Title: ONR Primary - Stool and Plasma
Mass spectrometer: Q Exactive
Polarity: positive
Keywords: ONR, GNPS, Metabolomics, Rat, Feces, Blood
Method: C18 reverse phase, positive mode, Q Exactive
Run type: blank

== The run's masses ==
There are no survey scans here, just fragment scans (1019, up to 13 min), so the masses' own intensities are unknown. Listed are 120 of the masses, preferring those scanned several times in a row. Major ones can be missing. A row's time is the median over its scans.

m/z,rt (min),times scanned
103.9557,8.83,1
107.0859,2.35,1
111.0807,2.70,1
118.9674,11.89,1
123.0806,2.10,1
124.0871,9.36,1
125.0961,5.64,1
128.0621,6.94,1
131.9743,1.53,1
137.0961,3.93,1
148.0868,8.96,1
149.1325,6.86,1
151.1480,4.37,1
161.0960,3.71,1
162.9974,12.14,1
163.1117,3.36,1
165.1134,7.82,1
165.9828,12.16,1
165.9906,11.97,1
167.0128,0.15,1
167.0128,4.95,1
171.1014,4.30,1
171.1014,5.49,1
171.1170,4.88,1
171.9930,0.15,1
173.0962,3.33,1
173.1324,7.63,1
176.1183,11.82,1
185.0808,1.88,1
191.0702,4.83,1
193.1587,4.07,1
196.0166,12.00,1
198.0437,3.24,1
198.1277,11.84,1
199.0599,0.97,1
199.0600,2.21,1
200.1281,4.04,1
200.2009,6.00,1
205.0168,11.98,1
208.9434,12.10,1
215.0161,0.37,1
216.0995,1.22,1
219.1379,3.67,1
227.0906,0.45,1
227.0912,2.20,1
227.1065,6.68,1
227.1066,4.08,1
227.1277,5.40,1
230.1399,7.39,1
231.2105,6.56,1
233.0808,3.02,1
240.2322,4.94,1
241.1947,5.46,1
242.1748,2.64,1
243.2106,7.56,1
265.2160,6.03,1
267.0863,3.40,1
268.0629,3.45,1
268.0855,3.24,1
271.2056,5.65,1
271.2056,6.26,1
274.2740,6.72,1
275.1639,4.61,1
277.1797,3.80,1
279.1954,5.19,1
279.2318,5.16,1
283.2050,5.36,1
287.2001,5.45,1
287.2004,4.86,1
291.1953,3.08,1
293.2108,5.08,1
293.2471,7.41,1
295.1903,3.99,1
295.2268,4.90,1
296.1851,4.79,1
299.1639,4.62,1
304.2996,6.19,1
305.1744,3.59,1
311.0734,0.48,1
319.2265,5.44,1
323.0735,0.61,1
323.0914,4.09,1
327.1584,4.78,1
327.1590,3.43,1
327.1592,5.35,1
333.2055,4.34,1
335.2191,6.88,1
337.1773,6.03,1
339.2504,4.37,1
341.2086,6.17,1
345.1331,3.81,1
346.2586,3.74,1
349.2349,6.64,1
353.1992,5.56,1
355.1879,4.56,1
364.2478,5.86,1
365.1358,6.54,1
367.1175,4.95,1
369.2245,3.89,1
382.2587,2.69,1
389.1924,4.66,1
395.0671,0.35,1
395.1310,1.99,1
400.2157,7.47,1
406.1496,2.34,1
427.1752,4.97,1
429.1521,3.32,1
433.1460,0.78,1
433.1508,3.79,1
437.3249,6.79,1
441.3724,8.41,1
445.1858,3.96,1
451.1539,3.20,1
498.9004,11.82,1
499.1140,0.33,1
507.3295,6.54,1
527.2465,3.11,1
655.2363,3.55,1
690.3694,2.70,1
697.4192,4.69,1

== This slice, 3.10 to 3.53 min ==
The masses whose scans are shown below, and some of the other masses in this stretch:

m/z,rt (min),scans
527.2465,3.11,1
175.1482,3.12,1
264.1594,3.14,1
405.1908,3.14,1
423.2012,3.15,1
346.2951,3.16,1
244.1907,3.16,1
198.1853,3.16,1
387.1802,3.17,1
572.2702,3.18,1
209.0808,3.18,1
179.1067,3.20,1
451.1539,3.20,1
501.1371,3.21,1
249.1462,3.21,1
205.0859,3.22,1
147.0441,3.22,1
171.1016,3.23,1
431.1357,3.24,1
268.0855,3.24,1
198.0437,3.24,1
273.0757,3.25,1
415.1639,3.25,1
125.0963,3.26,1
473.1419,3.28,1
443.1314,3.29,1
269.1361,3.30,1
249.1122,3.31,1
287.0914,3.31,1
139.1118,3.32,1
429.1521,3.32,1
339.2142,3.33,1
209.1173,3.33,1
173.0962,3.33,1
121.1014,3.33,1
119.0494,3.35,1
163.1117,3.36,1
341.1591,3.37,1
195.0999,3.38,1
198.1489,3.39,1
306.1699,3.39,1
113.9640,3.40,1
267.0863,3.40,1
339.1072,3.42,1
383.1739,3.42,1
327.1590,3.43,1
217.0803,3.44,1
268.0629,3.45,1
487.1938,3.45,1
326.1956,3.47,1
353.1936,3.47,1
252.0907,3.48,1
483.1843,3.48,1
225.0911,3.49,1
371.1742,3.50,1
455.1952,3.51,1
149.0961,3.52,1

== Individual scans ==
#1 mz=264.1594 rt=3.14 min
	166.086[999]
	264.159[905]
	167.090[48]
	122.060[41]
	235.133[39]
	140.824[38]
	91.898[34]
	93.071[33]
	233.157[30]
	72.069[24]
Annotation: Ion formula C15H22NO3+; adduct and structure open.
Peaks:
- 122.060: C7H8NO+
- 166.086: C9H12NO2+ loss of C6H10O
- 264.159: C15H22NO3+ (precursor)

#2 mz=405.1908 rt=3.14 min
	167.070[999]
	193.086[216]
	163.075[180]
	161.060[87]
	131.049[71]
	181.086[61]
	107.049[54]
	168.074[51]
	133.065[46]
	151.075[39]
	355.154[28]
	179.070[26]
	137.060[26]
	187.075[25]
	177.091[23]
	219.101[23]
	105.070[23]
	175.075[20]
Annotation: Ion formula C22H29O7+; adduct and structure open.
Peaks:
- 107.049: C7H7O+
- 131.049: C9H7O+
- 133.065: C9H9O+
- 161.060: C10H9O2+
- 163.075: C10H11O2+
- 167.070: C9H11O3+
- 181.086: C10H13O3+
- 193.086: C11H13O3+

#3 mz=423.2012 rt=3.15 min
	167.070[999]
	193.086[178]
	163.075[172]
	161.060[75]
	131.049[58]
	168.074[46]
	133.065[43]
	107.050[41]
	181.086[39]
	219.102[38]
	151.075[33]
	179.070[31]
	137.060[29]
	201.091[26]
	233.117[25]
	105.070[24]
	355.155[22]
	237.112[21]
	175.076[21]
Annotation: Tentatively 5,5'-Dimethoxysecoisolariciresinol, COc1cc(CC(CO)C(CO)Cc2cc(OC)c(O)c(OC)c2)cc(OC)c1O (C22H30O8, [M+H]+). Likely class: Dibenzylbutane lignans.
Peaks:
- 107.050: C7H7O+
- 131.049: C9H7O+
- 133.065: C9H9O+
- 161.060: C10H9O2+
- 163.075: C10H11O2+
- 167.070: C9H11O3+
- 193.086: C11H13O3+
Structure candidates for C22H30O8 [M+H]+, most likely first:
- 56% 5,5'-Dimethoxysecoisolariciresinol, COc1cc(CC(CO)C(CO)Cc2cc(OC)c(O)c(OC)c2)cc(OC)c1O
- 4% COc1cc(CC(O)C(O)CC(O)CCc2cc(OC)c(O)c(OC)c2)ccc1O
- 40% none of these

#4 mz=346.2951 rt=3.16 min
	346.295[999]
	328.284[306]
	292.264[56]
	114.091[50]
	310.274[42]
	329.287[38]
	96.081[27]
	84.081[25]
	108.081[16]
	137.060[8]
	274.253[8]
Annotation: Likely formula C19H39NO4 ([M+H]+, ion C19H40NO4+).
Peaks:
- 84.081: C5H10N+
- 96.081: C6H10N+
- 108.081: C7H10N+
- 114.091: C6H12NO+
- 292.264: C19H34NO+ loss of 3 H2O
- 310.274: C19H36NO2+ loss of 2 H2O
- 328.284: C19H38NO3+ loss of H2O
- 346.295: C19H40NO4+ (precursor)

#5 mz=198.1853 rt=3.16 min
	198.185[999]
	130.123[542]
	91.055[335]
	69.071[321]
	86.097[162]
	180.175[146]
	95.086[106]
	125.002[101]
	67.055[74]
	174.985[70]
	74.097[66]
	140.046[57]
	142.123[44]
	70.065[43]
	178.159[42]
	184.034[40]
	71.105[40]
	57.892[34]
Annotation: Likely formula C12H23NO ([M+H]+, ion C12H24NO+).
Peaks:
- 67.055: C5H7+
- 69.071: C5H9+
- 70.065: C4H8N+
- 74.097: C4H12N+
- 86.097: C5H12N+
- 91.055: C7H7+
- 95.086: C7H11+
- 130.123: C7H16NO+ loss of C5H8
- 142.123: C8H16NO+ loss of C4H8
- 180.175: C12H22N+ loss of H2O
- 198.185: C12H24NO+ (precursor)

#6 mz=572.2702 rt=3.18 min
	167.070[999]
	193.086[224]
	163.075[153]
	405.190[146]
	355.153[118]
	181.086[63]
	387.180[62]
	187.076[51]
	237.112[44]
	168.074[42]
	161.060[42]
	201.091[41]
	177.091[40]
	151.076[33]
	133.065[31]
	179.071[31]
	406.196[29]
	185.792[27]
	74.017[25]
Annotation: Tentatively Ssioriside, COc1cc(CC(CO)C(COC2OCC(O)C(O)C2O)Cc2cc(OC)c(O)c(OC)c2)cc(OC)c1O or a related isomer (C27H38O12, [M+NH4]+). Likely class: Lignan glycosides.
Peaks:
- 161.060: C10H9O2+
- 163.075: C10H11O2+
- 167.070: C9H11O3+
- 177.091: C11H13O2+
- 181.086: C10H13O3+
- 187.076: C12H11O2+
- 193.086: C11H13O3+
- 201.091: C13H13O2+
- 237.112: C13H17O4+

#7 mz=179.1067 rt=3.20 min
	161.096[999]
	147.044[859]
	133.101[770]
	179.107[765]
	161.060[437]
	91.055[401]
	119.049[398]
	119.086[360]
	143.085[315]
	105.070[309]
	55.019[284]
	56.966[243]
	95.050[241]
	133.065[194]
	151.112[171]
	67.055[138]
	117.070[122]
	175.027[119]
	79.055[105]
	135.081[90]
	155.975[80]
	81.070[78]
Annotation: Likely formula C11H14O2 ([M+H]+, ion C11H15O2+).
Peaks:
- 55.019: C3H3O+
- 67.055: C5H7+
- 79.055: C6H7+
- 81.070: C6H9+ loss of C5H6O2
- 91.055: C7H7+ loss of C4H8O2
- 95.050: C6H7O+ loss of C5H8O
- 105.070: C8H9+ loss of C3H6O2
- 117.070: C9H9+ loss of C2H6O2
- 119.049: C8H7O+ loss of C3H8O
- 119.086: C9H11+ loss of C2H4O2
- 133.065: C9H9O+ loss of C2H6O
- 133.101: C10H13+ loss of CH2O2
- 135.081: C9H11O+ loss of C2H4O
- 143.085: C11H11+ loss of 2 H2O
- 151.112: C10H15O+ loss of CO
- 161.096: C11H13O+ loss of H2O
- 179.107: C11H15O2+ (precursor)

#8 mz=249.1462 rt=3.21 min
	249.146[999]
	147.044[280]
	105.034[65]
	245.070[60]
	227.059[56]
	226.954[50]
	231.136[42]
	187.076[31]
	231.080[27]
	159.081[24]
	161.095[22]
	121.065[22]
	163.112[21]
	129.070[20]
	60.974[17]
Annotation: Ion formula C13H22NaO3+; adduct and structure open. This ion alone may not settle the call.

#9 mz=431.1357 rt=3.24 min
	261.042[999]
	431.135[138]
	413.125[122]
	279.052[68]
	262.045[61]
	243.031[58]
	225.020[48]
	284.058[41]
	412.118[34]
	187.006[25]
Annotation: Formula candidates: C18H24N4NaO5S+ 0.11.

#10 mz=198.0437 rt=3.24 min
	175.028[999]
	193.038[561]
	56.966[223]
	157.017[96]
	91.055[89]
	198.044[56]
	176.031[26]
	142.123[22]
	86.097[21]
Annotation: Likely metal adduct ion.

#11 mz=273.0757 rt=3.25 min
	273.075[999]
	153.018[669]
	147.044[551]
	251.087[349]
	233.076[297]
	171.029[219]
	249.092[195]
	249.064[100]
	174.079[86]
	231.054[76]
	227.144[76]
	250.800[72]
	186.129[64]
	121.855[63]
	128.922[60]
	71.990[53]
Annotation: Likely formula C15H12O5 ([M+H]+, ion C15H13O5+).
Peaks:
- 147.044: C9H7O2+
- 153.018: C7H5O4+
- 171.029: C7H7O5+
- 273.075: C15H13O5+ (precursor)
Structure candidates for C15H12O5 [M+H]+, most likely first:
- 23% Naringenin chalcone, O=C(C=Cc1ccc(O)cc1)c1c(O)cc(O)cc1O
- 12% naringenin, O=C1CC(c2ccc(O)cc2)Oc2cc(O)cc(O)c21
- 65% none of these

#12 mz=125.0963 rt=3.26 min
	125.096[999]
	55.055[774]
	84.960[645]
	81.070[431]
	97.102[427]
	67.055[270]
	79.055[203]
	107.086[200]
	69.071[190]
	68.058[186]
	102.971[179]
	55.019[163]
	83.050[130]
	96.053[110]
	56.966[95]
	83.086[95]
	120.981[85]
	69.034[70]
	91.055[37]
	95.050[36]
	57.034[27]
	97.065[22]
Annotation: Likely formula C8H12O ([M+H]+, ion C8H13O+).
Peaks:
- 55.019: C3H3O+ loss of C5H10
- 55.055: C4H7+ loss of C4H6O
- 67.055: C5H7+ loss of C3H6O
- 69.034: C4H5O+ loss of C4H8
- 69.071: C5H9+ loss of C3H4O
- 79.055: C6H7+ loss of C2H6O
- 81.070: C6H9+ loss of C2H4O
- 83.050: C5H7O+ loss of C3H6
- 83.086: C6H11+ loss of C2H2O
- 91.055: C7H7+
- 95.050: C6H7O+ loss of C2H6
- 97.102: C7H13+ loss of CO
- 107.086: C8H11+ loss of H2O
- 125.096: C8H13O+ (precursor)

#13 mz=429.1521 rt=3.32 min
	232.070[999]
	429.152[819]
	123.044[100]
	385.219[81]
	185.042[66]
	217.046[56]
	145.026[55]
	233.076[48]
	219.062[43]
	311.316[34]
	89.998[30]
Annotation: Tentatively COc1cc(C(O)C(CO)Oc2c(OC)cc(C=CCO)cc2OC)ccc1O (C21H26O8, [M+Na]+).
Peaks:
- 123.044: C7H7O2+
- 145.026: C7H6NaO2+
- 185.042: C6H10NaO5+
- 219.062: C10H12NaO4+
- 232.070: C11H13NaO4+•
- 429.152: C21H26NaO8+ (precursor)
Structure candidates for C21H26O8 [M+Na]+, most likely first:
- 57% COc1cc(C(O)C(CO)Oc2c(OC)cc(C=CCO)cc2OC)ccc1O
- 4% COc1ccc(C(O)C(CO)Oc2c(OC)cc(C=CCO)cc2OC)cc1O
- 39% none of these

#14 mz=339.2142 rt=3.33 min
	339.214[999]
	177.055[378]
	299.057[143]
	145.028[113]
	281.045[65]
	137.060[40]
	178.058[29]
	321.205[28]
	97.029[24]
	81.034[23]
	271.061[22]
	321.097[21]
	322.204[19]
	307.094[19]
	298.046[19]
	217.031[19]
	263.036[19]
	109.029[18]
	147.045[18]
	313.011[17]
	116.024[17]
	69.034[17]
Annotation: Low-mass fragments fit 97.029 C5H5O2+, 81.034 C5H5O+.

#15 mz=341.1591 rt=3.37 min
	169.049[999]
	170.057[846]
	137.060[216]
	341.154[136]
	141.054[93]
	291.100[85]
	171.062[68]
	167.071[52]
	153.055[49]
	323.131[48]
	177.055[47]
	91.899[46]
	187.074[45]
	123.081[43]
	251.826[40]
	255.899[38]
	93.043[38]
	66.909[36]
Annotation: Formula candidates: C17H25O7+ 0.67. The first would be C17H24O7 as [M+H]+. Under C17H25O7+: assigned ions: 177.055 C10H9O3+, 169.049 C8H9O4+, 167.071 C9H11O3+, 153.055 C8H9O3+, 141.054 C7H9O3+, 137.060 C8H9O2+, 123.081 C8H11O+.

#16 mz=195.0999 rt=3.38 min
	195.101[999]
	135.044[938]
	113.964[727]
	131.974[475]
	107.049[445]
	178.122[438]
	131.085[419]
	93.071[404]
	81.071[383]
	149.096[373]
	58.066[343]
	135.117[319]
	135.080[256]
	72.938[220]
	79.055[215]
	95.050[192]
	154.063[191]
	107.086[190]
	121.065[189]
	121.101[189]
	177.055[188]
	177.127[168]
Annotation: Best ion formula, uncertain: C9H16NaO3+. This spectrum alone may not be enough to confirm it.

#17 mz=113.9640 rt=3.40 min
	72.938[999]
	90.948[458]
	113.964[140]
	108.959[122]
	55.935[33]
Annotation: Likely iron adduct ion: FeC2H4NO+.

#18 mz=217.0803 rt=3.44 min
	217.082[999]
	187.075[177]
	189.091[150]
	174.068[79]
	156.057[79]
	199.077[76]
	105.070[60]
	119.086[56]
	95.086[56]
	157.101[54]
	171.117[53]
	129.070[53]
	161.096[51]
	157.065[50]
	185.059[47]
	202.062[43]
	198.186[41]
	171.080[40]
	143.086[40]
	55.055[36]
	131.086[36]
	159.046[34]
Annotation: Low-mass fragments fit 143.086 C11H11+, 131.086 C10H11+, 129.070 C10H9+, 105.070 C8H9+.

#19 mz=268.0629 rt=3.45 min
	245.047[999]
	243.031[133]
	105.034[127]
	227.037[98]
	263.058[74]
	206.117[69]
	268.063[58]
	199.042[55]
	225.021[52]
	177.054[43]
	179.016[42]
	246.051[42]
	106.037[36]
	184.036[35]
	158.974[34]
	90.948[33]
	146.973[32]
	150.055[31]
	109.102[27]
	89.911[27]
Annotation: Likely iron adduct ion: FeC11H18NO3+.

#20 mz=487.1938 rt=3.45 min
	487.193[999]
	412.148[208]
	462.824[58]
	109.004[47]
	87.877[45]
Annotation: Best ion formula, uncertain: C24H32NaO9+.

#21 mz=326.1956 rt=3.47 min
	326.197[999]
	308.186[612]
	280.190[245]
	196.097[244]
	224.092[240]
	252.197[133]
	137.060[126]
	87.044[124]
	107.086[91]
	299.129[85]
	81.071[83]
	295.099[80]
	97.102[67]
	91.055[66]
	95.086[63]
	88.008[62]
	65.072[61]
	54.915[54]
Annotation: Best ion formula, uncertain: C17H28NO5+.
Peaks:
- 81.071: C6H9+
- 87.044: C4H7O2+
- 91.055: C7H7+
- 95.086: C7H11+
- 97.102: C7H13+
- 107.086: C8H11+
- 137.060: C8H9O2+
- 196.097: C10H14NO3+
- 224.092: C11H14NO4+
- 252.197: C15H26NO2+ loss of C2H2O3
- 308.186: C17H26NO4+ loss of H2O
- 326.197: C17H28NO5+ (precursor)

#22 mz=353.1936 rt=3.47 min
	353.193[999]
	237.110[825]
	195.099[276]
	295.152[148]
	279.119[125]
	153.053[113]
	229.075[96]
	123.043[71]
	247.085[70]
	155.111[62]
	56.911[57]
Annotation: Formula candidates: C17H30NaO6+ 0.09.

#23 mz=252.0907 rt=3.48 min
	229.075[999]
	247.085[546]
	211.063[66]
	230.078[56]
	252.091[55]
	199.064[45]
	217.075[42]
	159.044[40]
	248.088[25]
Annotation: Likely metal adduct ion.

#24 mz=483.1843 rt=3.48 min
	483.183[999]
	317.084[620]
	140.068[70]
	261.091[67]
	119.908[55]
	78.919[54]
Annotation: Likely formula C21H32O11 ([M+Na]+, ion C21H32NaO11+). A better scan would help confirm this.
Peaks:
- 261.091: C18H13O2+
- 317.084: C11H18NaO9+
- 483.183: C21H32NaO11+ (precursor)
Structure candidates for C21H32O11 [M+Na]+, most likely first:
- 13% C=C(C)C1CC=C(C(=O)OC2OC(COC3OCC(O)C(O)C3O)C(O)C(O)C2O)CC1
- 3% CC1(C)C2CC=C(C(=O)OC3OC(COC4OCC(O)C(O)C4O)C(O)C(O)C3O)C1C2
- 84% none of these

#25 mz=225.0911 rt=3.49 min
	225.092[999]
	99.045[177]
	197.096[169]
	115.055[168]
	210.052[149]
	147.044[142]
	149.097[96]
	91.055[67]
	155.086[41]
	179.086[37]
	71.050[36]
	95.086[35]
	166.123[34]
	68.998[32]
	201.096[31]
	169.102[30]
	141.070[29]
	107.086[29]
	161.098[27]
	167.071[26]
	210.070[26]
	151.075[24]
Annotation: Likely formula C15H12O2 ([M+H]+, ion C15H13O2+).
Peaks:
- 68.998: C3HO2+
- 71.050: C4H7O+
- 91.055: C7H7+
- 99.045: C5H7O2+
- 115.055: C9H7+
- 141.070: C11H9+ loss of C4H4O2
- 147.044: C9H7O2+ loss of C6H6
- 155.086: C12H11+ loss of C3H2O2
- 169.102: C13H13+ loss of C2O2
- 179.086: C14H11+ loss of CH2O2
- 197.096: C14H13O+ loss of CO
- 225.092: C15H13O2+ (precursor)
Structure candidates for C15H12O2 [M+H]+, most likely first:
- 22% 3-phenyl-4H-chromen-7-ol, Oc1ccc2c(c1)OC=C(c1ccccc1)C2
- 11% S-dalbergione, C=CC(C1=CC(=O)C=CC1=O)c1ccccc1
- 9% 2-phenyl-2H-chromen-7-ol, Oc1ccc2c(c1)OC(c1ccccc1)C=C2 (in silico)
- 58% none of these

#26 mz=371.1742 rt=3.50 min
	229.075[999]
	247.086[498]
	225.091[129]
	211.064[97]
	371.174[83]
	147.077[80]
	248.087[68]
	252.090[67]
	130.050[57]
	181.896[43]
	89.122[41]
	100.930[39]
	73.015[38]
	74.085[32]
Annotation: Low-mass fragments fit 147.077 C5H11N2O3+, 130.050 C5H8NO3+.

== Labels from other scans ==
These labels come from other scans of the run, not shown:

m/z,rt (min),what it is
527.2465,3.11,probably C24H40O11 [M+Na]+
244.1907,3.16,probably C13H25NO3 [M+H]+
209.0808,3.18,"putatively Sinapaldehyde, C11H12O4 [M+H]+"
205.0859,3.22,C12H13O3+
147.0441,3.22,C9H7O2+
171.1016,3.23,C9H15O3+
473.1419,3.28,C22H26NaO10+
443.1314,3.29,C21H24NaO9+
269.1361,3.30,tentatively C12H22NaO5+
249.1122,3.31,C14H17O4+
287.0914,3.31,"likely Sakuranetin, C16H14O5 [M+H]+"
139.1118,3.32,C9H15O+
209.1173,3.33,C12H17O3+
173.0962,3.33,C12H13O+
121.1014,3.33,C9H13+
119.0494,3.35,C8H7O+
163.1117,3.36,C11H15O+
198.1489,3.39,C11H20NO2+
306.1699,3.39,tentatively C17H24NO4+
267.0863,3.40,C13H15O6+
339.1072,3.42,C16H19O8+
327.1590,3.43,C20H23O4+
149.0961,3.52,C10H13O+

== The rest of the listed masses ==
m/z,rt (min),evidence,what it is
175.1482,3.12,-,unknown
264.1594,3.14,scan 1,C15H22NO3+
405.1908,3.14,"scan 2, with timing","probably [M+H-H2O]+ of the molecule that gives 423.2012 (tentatively 5,5'-Dimethoxysecoisolariciresinol)"
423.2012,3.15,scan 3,"tentatively 5,5'-Dimethoxysecoisolariciresinol, C22H30O8 [M+H]+"
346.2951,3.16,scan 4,probably C19H39NO4 [M+H]+
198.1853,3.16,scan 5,probably C12H23NO [M+H]+
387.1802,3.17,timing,"probably [M+H-2H2O]+ of the molecule that gives 423.2012 (tentatively 5,5'-Dimethoxysecoisolariciresinol)"
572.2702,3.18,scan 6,"tentatively Ssioriside or an isomer, C27H38O12 [M+NH4]+"
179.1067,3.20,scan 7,probably C11H14O2 [M+H]+
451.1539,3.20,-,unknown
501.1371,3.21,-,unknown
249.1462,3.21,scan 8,probably C13H22NaO3+
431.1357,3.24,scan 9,unknown
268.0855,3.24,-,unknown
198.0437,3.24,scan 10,probably a metal adduct ion
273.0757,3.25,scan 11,probably C15H12O5 [M+H]+
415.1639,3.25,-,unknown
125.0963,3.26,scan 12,probably C8H12O [M+H]+
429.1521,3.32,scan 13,"tentatively COc1cc(C(O)C(CO)Oc2c(OC)cc(C=CCO)cc2OC)ccc1O, C21H26O8 [M+Na]+"
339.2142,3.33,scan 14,unknown
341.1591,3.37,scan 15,unknown
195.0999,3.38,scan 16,tentatively C9H16NaO3+
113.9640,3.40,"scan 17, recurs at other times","probably an iron adduct ion (perhaps background, or a peak's tail)"
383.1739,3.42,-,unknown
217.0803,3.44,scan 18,unknown
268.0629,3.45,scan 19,probably an iron adduct ion
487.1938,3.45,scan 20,tentatively C24H32NaO9+
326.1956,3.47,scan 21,tentatively C17H28NO5+
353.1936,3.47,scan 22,unknown
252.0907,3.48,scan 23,probably a metal adduct ion
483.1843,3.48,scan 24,probably C21H32O11 [M+Na]+
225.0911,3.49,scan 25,probably C15H12O2 [M+H]+
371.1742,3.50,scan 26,unknown
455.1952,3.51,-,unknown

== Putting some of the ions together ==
- At 3.15 min, 3 masses probably come from one molecule, tentatively 5,5'-Dimethoxysecoisolariciresinol (C22H30O8): 423.2012 [M+H]+, 405.1908 [M+H-H2O]+ and 387.1802 [M+H-2H2O]+.